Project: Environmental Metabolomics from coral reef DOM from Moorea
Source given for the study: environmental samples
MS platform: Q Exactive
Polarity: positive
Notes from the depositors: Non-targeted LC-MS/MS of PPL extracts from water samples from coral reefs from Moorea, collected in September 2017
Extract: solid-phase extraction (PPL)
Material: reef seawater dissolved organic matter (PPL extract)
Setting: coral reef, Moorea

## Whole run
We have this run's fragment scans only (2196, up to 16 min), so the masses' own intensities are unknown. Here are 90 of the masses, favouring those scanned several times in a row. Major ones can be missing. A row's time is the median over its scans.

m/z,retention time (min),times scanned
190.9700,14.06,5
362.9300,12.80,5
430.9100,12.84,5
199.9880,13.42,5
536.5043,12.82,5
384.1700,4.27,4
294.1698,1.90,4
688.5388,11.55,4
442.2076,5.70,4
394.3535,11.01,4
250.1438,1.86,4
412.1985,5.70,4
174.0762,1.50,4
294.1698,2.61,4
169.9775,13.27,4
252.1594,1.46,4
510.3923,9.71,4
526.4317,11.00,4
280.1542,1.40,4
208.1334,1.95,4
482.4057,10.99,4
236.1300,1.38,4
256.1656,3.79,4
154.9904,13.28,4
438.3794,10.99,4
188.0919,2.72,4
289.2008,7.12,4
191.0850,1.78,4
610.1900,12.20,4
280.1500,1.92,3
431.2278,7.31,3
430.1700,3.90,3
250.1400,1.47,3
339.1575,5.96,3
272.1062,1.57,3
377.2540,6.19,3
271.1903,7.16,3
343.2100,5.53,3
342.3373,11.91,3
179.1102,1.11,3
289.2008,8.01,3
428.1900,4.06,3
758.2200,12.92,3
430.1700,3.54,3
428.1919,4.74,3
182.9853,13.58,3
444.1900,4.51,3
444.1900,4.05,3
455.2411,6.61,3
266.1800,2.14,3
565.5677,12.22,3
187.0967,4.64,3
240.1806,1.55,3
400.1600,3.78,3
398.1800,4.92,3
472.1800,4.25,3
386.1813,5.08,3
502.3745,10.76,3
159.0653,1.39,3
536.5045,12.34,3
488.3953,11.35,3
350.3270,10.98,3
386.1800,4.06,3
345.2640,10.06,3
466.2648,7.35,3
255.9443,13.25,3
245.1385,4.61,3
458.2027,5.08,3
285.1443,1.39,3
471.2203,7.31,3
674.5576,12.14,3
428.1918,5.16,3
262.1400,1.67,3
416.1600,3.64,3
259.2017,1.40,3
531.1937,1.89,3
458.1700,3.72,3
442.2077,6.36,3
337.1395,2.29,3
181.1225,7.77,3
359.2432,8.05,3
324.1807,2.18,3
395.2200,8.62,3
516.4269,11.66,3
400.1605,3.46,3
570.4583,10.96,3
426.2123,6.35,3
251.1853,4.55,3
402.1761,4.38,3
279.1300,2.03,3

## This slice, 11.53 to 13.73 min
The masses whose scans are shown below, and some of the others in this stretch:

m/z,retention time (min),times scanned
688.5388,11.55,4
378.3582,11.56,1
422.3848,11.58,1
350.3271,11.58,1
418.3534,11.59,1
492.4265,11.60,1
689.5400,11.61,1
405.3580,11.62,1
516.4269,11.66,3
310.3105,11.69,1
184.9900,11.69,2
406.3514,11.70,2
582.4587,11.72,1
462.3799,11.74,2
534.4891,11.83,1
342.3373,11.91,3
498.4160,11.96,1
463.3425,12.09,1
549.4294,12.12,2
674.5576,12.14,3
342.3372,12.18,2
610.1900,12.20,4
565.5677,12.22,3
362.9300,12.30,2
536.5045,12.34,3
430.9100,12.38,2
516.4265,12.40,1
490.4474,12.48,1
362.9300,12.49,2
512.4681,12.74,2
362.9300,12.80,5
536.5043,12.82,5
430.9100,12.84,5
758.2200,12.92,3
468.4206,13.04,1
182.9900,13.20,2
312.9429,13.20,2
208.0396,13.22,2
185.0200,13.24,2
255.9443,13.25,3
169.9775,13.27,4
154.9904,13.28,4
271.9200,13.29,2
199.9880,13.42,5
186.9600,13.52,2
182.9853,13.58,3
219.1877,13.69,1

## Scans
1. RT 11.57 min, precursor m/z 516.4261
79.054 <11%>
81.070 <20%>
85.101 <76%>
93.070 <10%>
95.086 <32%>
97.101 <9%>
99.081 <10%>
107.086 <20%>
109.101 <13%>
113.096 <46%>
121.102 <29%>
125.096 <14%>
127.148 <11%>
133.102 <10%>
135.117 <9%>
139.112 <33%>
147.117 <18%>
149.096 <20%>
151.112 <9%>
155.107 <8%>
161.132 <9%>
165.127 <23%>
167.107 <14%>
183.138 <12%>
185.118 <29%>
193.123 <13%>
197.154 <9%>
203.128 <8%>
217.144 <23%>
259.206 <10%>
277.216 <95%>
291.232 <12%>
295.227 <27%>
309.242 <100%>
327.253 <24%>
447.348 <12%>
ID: Ion formula probably C29H58NO6+. Another ion of the same compound would help confirm this. Estimated probability 0.65.
Annotated peaks: 79.054 = C6H7+; 81.070 = C6H9+; 85.101 = C6H13+; 93.070 = C7H9+; 95.086 = C7H11+; 97.101 = C7H13+; 99.081 = C6H11O+; 107.086 = C8H11+; 109.101 = C8H13+; 113.096 = C7H13O+; 121.102 = C9H13+; 125.096 = C8H13O+; 127.148 = C9H19+; 133.102 = C10H13+; 135.117 = C10H15+; 139.112 = C9H15O+; 147.117 = C11H15+; 149.096 = C10H13O+; 151.112 = C10H15O+; 155.107 = C9H15O2+; 161.132 = C12H17+; 165.127 = C11H17O+; 167.107 = C10H15O2+; 183.138 = C11H19O2+; 185.118 = C10H17O3+; 193.123 = C12H17O2+; 197.154 = C12H21O2+; 203.128 = C10H19O4+; 217.144 = C11H21O4+; 259.206 = C18H27O+; 277.216 = C18H29O2+; 327.253 = C19H35O4+ (loss of C10H23NO2)

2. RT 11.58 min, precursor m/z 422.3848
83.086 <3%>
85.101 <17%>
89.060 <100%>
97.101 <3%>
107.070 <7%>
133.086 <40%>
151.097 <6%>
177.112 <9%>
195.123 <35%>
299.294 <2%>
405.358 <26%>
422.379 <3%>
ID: Tentatively 2-[2-[2-(2-pentadecoxyethoxy)ethoxy]ethoxy]ethanol, CCCCCCCCCCCCCCCOCCOCCOCCOCCO or a related isomer (C23H48O5, [M+NH4]+). Estimated probability 0.52. Likely class: Organooxygen compounds.
Annotated peaks: 85.101 = C6H13+; 107.070 = C4H11O3+; 151.097 = C6H15O4+; 195.123 = C8H19O5+; 405.358 = C23H49O5+ (loss of NH3)

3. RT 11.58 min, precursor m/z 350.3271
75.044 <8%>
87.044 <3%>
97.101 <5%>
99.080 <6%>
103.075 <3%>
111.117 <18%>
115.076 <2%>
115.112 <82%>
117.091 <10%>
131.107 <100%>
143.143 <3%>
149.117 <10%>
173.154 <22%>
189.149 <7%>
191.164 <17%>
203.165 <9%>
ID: Ion formula probably C19H44NO4+. Estimated probability 0.55.
Annotated peaks: 75.044 = C3H7O2+; 97.101 = C7H13+; 99.080 = C6H11O+; 111.117 = C8H15+; 115.112 = C7H15O+; 117.091 = C6H13O2+; 131.107 = C7H15O2+; 149.117 = C7H17O3+; 173.154 = C10H21O2+; 189.149 = C10H21O3+; 191.164 = C10H23O3+ (loss of C9H21NO)

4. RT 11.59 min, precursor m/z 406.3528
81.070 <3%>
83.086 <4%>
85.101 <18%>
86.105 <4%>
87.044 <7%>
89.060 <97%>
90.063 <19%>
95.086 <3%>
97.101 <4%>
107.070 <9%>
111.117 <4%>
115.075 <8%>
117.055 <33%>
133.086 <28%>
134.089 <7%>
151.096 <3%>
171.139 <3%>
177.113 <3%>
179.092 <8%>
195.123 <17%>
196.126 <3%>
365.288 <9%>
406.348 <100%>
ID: Tentative formulas, best first: C22H48NO5+, score 0.74. Under C22H48NO5+: peaks explained: 195.123 C8H19O5+, 179.092 C7H15O5+, 117.055 C5H9O3+, 115.075 C6H11O2+, 107.070 C4H11O3+, 87.044 C4H7O2+, 85.101 C6H13+, 83.086 C6H11+.

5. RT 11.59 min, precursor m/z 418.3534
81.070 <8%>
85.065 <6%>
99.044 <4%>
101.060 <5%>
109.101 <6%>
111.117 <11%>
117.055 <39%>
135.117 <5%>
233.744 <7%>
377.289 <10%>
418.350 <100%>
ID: Tentative formulas, best first: C23H48NO5+, score 0.82. Under C23H48NO5+: fragments: 135.117 C10H15+, 117.055 C5H9O3+, 111.117 C8H15+, 109.101 C8H13+, 101.060 C5H9O2+, 99.044 C5H7O2+, 85.065 C5H9O+, 81.070 C6H9+.

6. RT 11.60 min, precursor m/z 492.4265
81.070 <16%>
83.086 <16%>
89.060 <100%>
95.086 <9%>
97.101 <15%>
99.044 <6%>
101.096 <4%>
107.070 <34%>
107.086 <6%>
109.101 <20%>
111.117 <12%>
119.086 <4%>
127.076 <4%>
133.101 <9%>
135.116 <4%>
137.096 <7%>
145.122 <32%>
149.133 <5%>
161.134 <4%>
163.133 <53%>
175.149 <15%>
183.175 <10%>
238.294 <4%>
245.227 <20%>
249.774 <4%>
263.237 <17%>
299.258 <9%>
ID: Tentatively 2-[2-[2-(2-decoxyethoxy)ethoxy]ethoxy]ethyl nonanoate, CCCCCCCCCCOCCOCCOCCOCCOC(=O)CCCCCCCC or a related isomer (C27H54O6, [M+NH4]+). Estimated probability 0.50.
Annotated peaks: 81.070 = C6H9+; 83.086 = C6H11+; 95.086 = C7H11+; 97.101 = C7H13+; 99.044 = C5H7O2+; 101.096 = C6H13O+; 107.070 = C4H11O3+; 107.086 = C8H11+; 109.101 = C8H13+; 111.117 = C8H15+; 119.086 = C9H11+; 127.076 = C7H11O2+; 133.101 = C10H13+; 135.116 = C10H15+; 137.096 = C9H13O+; 145.122 = C8H17O2+; 149.133 = C11H17+; 163.133 = C8H19O3+; 175.149 = C13H19+; 183.175 = C12H23O+; 245.227 = C18H29+; 263.237 = C18H31O+

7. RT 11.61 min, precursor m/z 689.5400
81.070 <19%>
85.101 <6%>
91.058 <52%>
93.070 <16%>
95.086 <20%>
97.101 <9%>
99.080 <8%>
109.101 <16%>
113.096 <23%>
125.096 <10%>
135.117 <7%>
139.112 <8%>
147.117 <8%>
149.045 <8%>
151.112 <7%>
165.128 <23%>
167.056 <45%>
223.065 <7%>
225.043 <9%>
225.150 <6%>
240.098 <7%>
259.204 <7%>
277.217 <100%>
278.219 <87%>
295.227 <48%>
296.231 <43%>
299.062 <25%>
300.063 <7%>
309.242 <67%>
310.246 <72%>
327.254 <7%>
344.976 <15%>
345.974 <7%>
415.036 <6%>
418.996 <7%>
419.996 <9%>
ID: Fragments with one fitting formula: 165.128 C11H17O+, 151.112 C10H15O+, 147.117 C11H15+, 139.112 C9H15O+, 135.117 C10H15+, 125.096 C8H13O+, 113.096 C7H13O+, 109.101 C8H13+, 99.080 C6H11O+, 97.101 C7H13+, 95.086 C7H11+, 93.070 C7H9+, 85.101 C6H13+, 81.070 C6H9+.

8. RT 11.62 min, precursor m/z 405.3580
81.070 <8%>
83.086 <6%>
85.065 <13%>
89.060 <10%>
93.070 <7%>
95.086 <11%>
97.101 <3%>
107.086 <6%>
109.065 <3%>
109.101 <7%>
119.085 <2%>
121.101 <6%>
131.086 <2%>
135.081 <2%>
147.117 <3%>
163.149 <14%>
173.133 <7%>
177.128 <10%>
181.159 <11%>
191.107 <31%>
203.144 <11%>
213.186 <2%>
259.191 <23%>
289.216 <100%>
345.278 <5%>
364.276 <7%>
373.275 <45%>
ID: Comes out with scan 2, and together they fit one molecule, C23H48O5, as [M+NH4]+ there and [M+H]+ here. That would make the ion C23H49O5+.

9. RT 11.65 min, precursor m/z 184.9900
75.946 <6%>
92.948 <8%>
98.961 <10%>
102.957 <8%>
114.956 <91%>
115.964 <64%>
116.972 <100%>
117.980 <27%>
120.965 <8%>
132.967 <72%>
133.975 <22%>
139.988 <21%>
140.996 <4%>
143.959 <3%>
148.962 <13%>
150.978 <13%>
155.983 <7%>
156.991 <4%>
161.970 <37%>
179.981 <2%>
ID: Likely inorganic or metal-containing ion. Estimated probability 0.80.

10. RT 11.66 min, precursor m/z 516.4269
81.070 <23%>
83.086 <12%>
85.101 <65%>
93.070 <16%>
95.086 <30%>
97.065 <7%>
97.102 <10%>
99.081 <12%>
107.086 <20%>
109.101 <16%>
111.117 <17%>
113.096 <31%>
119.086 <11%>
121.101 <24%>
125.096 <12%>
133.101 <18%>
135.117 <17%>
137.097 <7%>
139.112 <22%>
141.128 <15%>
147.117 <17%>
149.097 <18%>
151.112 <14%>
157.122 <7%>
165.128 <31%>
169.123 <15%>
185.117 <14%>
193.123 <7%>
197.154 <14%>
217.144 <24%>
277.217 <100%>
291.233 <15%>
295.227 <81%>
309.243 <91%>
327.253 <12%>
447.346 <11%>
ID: Ion formula probably C29H58NO6+. Another ion of the same compound would help confirm this. Estimated probability 0.66.
Annotated peaks: 81.070 = C6H9+; 83.086 = C6H11+; 85.101 = C6H13+; 93.070 = C7H9+; 95.086 = C7H11+; 97.065 = C6H9O+; 97.102 = C7H13+; 99.081 = C6H11O+; 107.086 = C8H11+; 109.101 = C8H13+; 111.117 = C8H15+; 113.096 = C7H13O+; 119.086 = C9H11+; 121.101 = C9H13+; 125.096 = C8H13O+; 133.101 = C10H13+; 135.117 = C10H15+; 137.097 = C9H13O+; 139.112 = C9H15O+; 141.128 = C9H17O+; 147.117 = C11H15+; 149.097 = C10H13O+; 151.112 = C10H15O+; 157.122 = C9H17O2+; 165.128 = C11H17O+; 169.123 = C10H17O2+; 185.117 = C10H17O3+; 193.123 = C12H17O2+; 197.154 = C12H21O2+; 217.144 = C11H21O4+; 277.217 = C18H29O2+; 327.253 = C19H35O4+ (loss of C10H23NO2)

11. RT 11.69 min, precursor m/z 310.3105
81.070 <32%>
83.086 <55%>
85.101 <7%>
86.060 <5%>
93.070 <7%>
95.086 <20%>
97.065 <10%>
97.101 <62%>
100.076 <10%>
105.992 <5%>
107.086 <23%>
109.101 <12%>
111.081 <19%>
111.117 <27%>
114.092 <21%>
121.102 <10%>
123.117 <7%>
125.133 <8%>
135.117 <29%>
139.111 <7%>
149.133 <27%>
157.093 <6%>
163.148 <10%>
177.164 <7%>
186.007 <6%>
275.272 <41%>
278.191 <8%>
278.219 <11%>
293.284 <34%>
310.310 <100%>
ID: Likely formula C20H39NO ([M+H]+, ion C20H40NO+). Estimated probability 0.81.
Annotated peaks: 81.070 = C6H9+; 83.086 = C6H11+; 85.101 = C6H13+; 86.060 = C4H8NO+; 93.070 = C7H9+; 95.086 = C7H11+; 97.065 = C6H9O+; 97.101 = C7H13+; 100.076 = C5H10NO+; 107.086 = C8H11+; 109.101 = C8H13+; 111.081 = C7H11O+ (loss of C13H29N); 111.117 = C8H15+ (loss of C12H25NO); 114.092 = C6H12NO+ (loss of C14H28); 121.102 = C9H13+; 123.117 = C9H15+ (loss of C11H25NO); 125.133 = C9H17+ (loss of C11H23NO); 135.117 = C10H15+; 139.111 = C9H15O+ (loss of C11H25N); 149.133 = C11H17+; 163.148 = C12H19+; 293.284 = C20H37O+ (loss of NH3); 310.310 = C20H40NO+ precursor

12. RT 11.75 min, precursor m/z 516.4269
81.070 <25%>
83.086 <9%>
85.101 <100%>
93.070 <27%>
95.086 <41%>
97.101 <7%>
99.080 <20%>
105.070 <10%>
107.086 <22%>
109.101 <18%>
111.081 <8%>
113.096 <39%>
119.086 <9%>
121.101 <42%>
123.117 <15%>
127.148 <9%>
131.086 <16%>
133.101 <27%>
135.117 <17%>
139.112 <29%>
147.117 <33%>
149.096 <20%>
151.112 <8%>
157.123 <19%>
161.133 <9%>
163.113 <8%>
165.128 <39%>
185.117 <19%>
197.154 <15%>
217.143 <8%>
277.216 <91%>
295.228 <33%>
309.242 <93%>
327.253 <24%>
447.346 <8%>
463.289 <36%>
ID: Ion formula probably C29H58NO6+. Another ion of the same compound would help confirm this. Estimated probability 0.70.
Annotated peaks: 81.070 = C6H9+; 83.086 = C6H11+; 85.101 = C6H13+; 93.070 = C7H9+; 95.086 = C7H11+; 97.101 = C7H13+; 99.080 = C6H11O+; 105.070 = C8H9+; 107.086 = C8H11+; 109.101 = C8H13+; 111.081 = C7H11O+; 113.096 = C7H13O+; 119.086 = C9H11+; 121.101 = C9H13+; 123.117 = C9H15+; 127.148 = C9H19+; 131.086 = C10H11+; 133.101 = C10H13+; 135.117 = C10H15+; 139.112 = C9H15O+; 147.117 = C11H15+; 149.096 = C10H13O+; 151.112 = C10H15O+; 157.123 = C9H17O2+; 161.133 = C12H17+; 163.113 = C11H15O+; 165.128 = C11H17O+; 185.117 = C10H17O3+; 197.154 = C12H21O2+; 217.143 = C11H21O4+; 277.216 = C18H29O2+; 327.253 = C19H35O4+ (loss of C10H23NO2)

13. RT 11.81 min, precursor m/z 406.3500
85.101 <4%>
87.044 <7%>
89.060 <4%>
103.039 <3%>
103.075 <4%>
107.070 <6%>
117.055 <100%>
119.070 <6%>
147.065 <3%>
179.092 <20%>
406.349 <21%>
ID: Fragments with one fitting formula: 119.070 C5H11O3+, 117.055 C5H9O3+, 107.070 C4H11O3+, 87.044 C4H7O2+.

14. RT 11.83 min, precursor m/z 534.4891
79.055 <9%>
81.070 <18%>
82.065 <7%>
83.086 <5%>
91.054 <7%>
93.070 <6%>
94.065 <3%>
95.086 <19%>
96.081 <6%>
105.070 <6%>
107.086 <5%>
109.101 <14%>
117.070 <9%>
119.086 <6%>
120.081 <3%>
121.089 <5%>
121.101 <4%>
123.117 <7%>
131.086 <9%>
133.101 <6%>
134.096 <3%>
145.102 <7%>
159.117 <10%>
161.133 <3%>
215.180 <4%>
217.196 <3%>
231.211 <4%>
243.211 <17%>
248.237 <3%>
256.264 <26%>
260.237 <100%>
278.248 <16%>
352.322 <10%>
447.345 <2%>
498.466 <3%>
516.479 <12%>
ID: Tentatively the lipid Cer 34:3;O2 (C34H63NO3, [M+H]+). Estimated probability 0.63.
Annotated peaks: 79.055 = C6H7+; 81.070 = C6H9+; 82.065 = C5H8N+; 83.086 = C6H11+; 91.054 = C7H7+; 93.070 = C7H9+; 95.086 = C7H11+; 96.081 = C6H10N+; 105.070 = C8H9+; 107.086 = C8H11+; 109.101 = C8H13+; 117.070 = C9H9+; 119.086 = C9H11+; 121.101 = C9H13+; 123.117 = C9H15+; 131.086 = C10H11+; 133.101 = C10H13+; 145.102 = C11H13+; 159.117 = C12H15+; 243.211 = C18H27+; 256.264 = C16H34NO+; 260.237 = C18H30N+; 278.248 = C18H32NO+; 352.322 = C22H42NO2+ (loss of C12H22O); 516.479 = C34H62NO2+ (loss of H2O)

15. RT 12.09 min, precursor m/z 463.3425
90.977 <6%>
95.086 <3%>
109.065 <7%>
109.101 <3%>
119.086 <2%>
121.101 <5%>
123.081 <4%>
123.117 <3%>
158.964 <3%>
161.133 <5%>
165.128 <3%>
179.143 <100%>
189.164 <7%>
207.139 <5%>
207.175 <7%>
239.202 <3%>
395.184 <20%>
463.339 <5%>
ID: Ion formula probably C28H47O5+. Estimated probability 0.69.
Annotated peaks: 109.065 = C7H9O+; 121.101 = C9H13+; 161.133 = C12H17+; 179.143 = C12H19O+; 189.164 = C14H21+; 207.139 = C13H19O2+; 207.175 = C14H23O+; 463.339 = C28H47O5+ precursor

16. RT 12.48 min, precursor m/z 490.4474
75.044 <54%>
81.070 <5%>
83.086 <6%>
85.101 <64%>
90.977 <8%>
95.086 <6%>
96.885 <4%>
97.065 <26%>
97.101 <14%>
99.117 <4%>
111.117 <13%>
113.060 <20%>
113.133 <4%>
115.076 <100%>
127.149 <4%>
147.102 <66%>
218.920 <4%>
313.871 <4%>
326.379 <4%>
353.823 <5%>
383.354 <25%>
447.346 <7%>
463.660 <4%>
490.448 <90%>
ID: Likely formula C28H56O5 ([M+NH4]+, ion C28H60NO5+). Estimated probability 0.86.
Annotated peaks: 75.044 = C3H7O2+; 81.070 = C6H9+; 83.086 = C6H11+; 85.101 = C6H13+; 95.086 = C7H11+; 97.065 = C6H9O+; 97.101 = C7H13+; 99.117 = C7H15+; 111.117 = C8H15+; 113.060 = C6H9O2+; 115.076 = C6H11O2+; 147.102 = C7H15O3+; 490.448 = C28H60NO5+ precursor

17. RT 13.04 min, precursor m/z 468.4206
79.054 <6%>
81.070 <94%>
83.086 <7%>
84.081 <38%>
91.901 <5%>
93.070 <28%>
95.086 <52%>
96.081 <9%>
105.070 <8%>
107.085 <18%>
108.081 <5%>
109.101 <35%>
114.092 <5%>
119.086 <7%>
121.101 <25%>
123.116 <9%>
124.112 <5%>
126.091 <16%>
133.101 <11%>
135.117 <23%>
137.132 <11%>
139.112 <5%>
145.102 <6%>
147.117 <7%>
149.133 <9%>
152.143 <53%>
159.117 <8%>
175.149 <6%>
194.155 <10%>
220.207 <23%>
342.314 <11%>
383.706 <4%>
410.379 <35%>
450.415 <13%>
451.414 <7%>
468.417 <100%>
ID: Tentative formulas, best first: C32H54NO+, score 0.89. If right, neutral C32H53NO, [M+H]+. Under C32H54NO+: assigned ions: 410.379 C29H48N+, 220.207 C15H26N+, 194.155 C12H20NO+, 175.149 C13H19+, 159.117 C12H15+, 152.143 C10H18N+, 149.133 C11H17+, 147.117 C11H15+, 145.102 C11H13+, 139.112 C9H15O+, 137.132 C10H17+, 135.117 C10H15+, 133.101 C10H13+, 126.091 C7H12NO+, 124.112 C8H14N+, 123.116 C9H15+, 121.101 C9H13+, 119.086 C9H11+, 114.092 C6H12NO+, 109.101 C8H13+, 108.081 C7H10N+, 107.085 C8H11+, 105.070 C8H9+, 96.081 C6H10N+, 95.086 C7H11+, 93.070 C7H9+, 84.081 C5H10N+, 83.086 C6H11+, 81.070 C6H9+, 79.054 C6H7+. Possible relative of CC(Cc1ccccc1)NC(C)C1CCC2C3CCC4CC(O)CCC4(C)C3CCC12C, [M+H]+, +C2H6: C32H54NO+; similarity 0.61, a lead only.

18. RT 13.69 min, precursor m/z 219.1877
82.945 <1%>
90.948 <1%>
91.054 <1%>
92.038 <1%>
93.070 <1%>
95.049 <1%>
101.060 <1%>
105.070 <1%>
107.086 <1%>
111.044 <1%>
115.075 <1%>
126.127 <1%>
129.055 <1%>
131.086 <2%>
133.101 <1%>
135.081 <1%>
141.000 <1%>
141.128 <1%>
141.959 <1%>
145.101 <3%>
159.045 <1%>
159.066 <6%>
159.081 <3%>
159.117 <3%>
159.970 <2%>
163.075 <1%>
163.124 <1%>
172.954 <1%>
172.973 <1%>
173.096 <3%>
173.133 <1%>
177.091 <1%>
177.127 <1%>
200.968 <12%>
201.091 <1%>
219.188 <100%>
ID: Fragments with one fitting formula: 159.117 C12H15+, 145.101 C11H13+.

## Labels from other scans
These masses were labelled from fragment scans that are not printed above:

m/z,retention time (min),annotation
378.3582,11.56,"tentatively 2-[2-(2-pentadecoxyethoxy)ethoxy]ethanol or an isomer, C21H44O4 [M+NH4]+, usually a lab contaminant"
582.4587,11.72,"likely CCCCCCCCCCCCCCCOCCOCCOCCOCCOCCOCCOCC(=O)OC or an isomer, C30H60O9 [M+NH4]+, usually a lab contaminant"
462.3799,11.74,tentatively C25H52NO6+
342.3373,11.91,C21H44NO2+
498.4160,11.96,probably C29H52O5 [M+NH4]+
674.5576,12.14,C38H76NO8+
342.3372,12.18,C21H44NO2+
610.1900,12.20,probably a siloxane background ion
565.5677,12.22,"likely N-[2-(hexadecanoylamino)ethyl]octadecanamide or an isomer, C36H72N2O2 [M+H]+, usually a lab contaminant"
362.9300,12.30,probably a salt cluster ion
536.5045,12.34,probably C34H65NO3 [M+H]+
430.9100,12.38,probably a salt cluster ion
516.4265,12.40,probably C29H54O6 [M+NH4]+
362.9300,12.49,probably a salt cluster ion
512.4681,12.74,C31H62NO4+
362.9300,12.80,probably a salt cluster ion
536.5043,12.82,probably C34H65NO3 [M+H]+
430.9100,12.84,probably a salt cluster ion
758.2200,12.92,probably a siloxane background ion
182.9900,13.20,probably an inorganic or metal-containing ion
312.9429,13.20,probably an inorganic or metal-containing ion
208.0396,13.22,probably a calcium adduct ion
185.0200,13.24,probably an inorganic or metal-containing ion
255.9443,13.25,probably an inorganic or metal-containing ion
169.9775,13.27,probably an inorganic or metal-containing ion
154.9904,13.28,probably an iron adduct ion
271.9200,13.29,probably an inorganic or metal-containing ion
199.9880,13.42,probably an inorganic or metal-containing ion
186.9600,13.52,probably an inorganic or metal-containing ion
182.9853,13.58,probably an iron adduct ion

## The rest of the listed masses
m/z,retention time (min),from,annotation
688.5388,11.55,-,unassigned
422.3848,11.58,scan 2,"tentatively 2-[2-[2-(2-pentadecoxyethoxy)ethoxy]ethoxy]ethanol or an isomer, C23H48O5 [M+NH4]+, usually a lab contaminant"
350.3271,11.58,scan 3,tentatively C19H44NO4+
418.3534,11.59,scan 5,unassigned
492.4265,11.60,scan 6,"tentatively 2-[2-[2-(2-decoxyethoxy)ethoxy]ethoxy]ethyl nonanoate or an isomer, C27H54O6 [M+NH4]+, usually a lab contaminant"
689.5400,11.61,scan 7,unassigned
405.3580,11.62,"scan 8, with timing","probably [M+H]+ of the molecule that gives 422.3848 (C23H48O5), usually a lab contaminant"
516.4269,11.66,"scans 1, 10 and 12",tentatively C29H58NO6+
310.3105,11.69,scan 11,probably C20H39NO [M+H]+
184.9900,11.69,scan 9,probably an inorganic or metal-containing ion
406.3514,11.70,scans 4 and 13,unassigned
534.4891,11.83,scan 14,"tentatively Cer 34:3;O2, C34H63NO3 [M+H]+"
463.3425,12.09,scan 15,tentatively C28H47O5+
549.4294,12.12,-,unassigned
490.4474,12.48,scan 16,probably C28H56O5 [M+NH4]+
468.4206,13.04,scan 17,unassigned
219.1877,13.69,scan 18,unassigned

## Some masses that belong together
- At 11.58 min, 2 masses probably come from one molecule, tentatively 2-[2-[2-(2-pentadecoxyethoxy)ethoxy]ethoxy]ethanol or an isomer (C23H48O5), usually a lab contaminant: 422.3848 [M+NH4]+ and 405.3580 [M+H]+.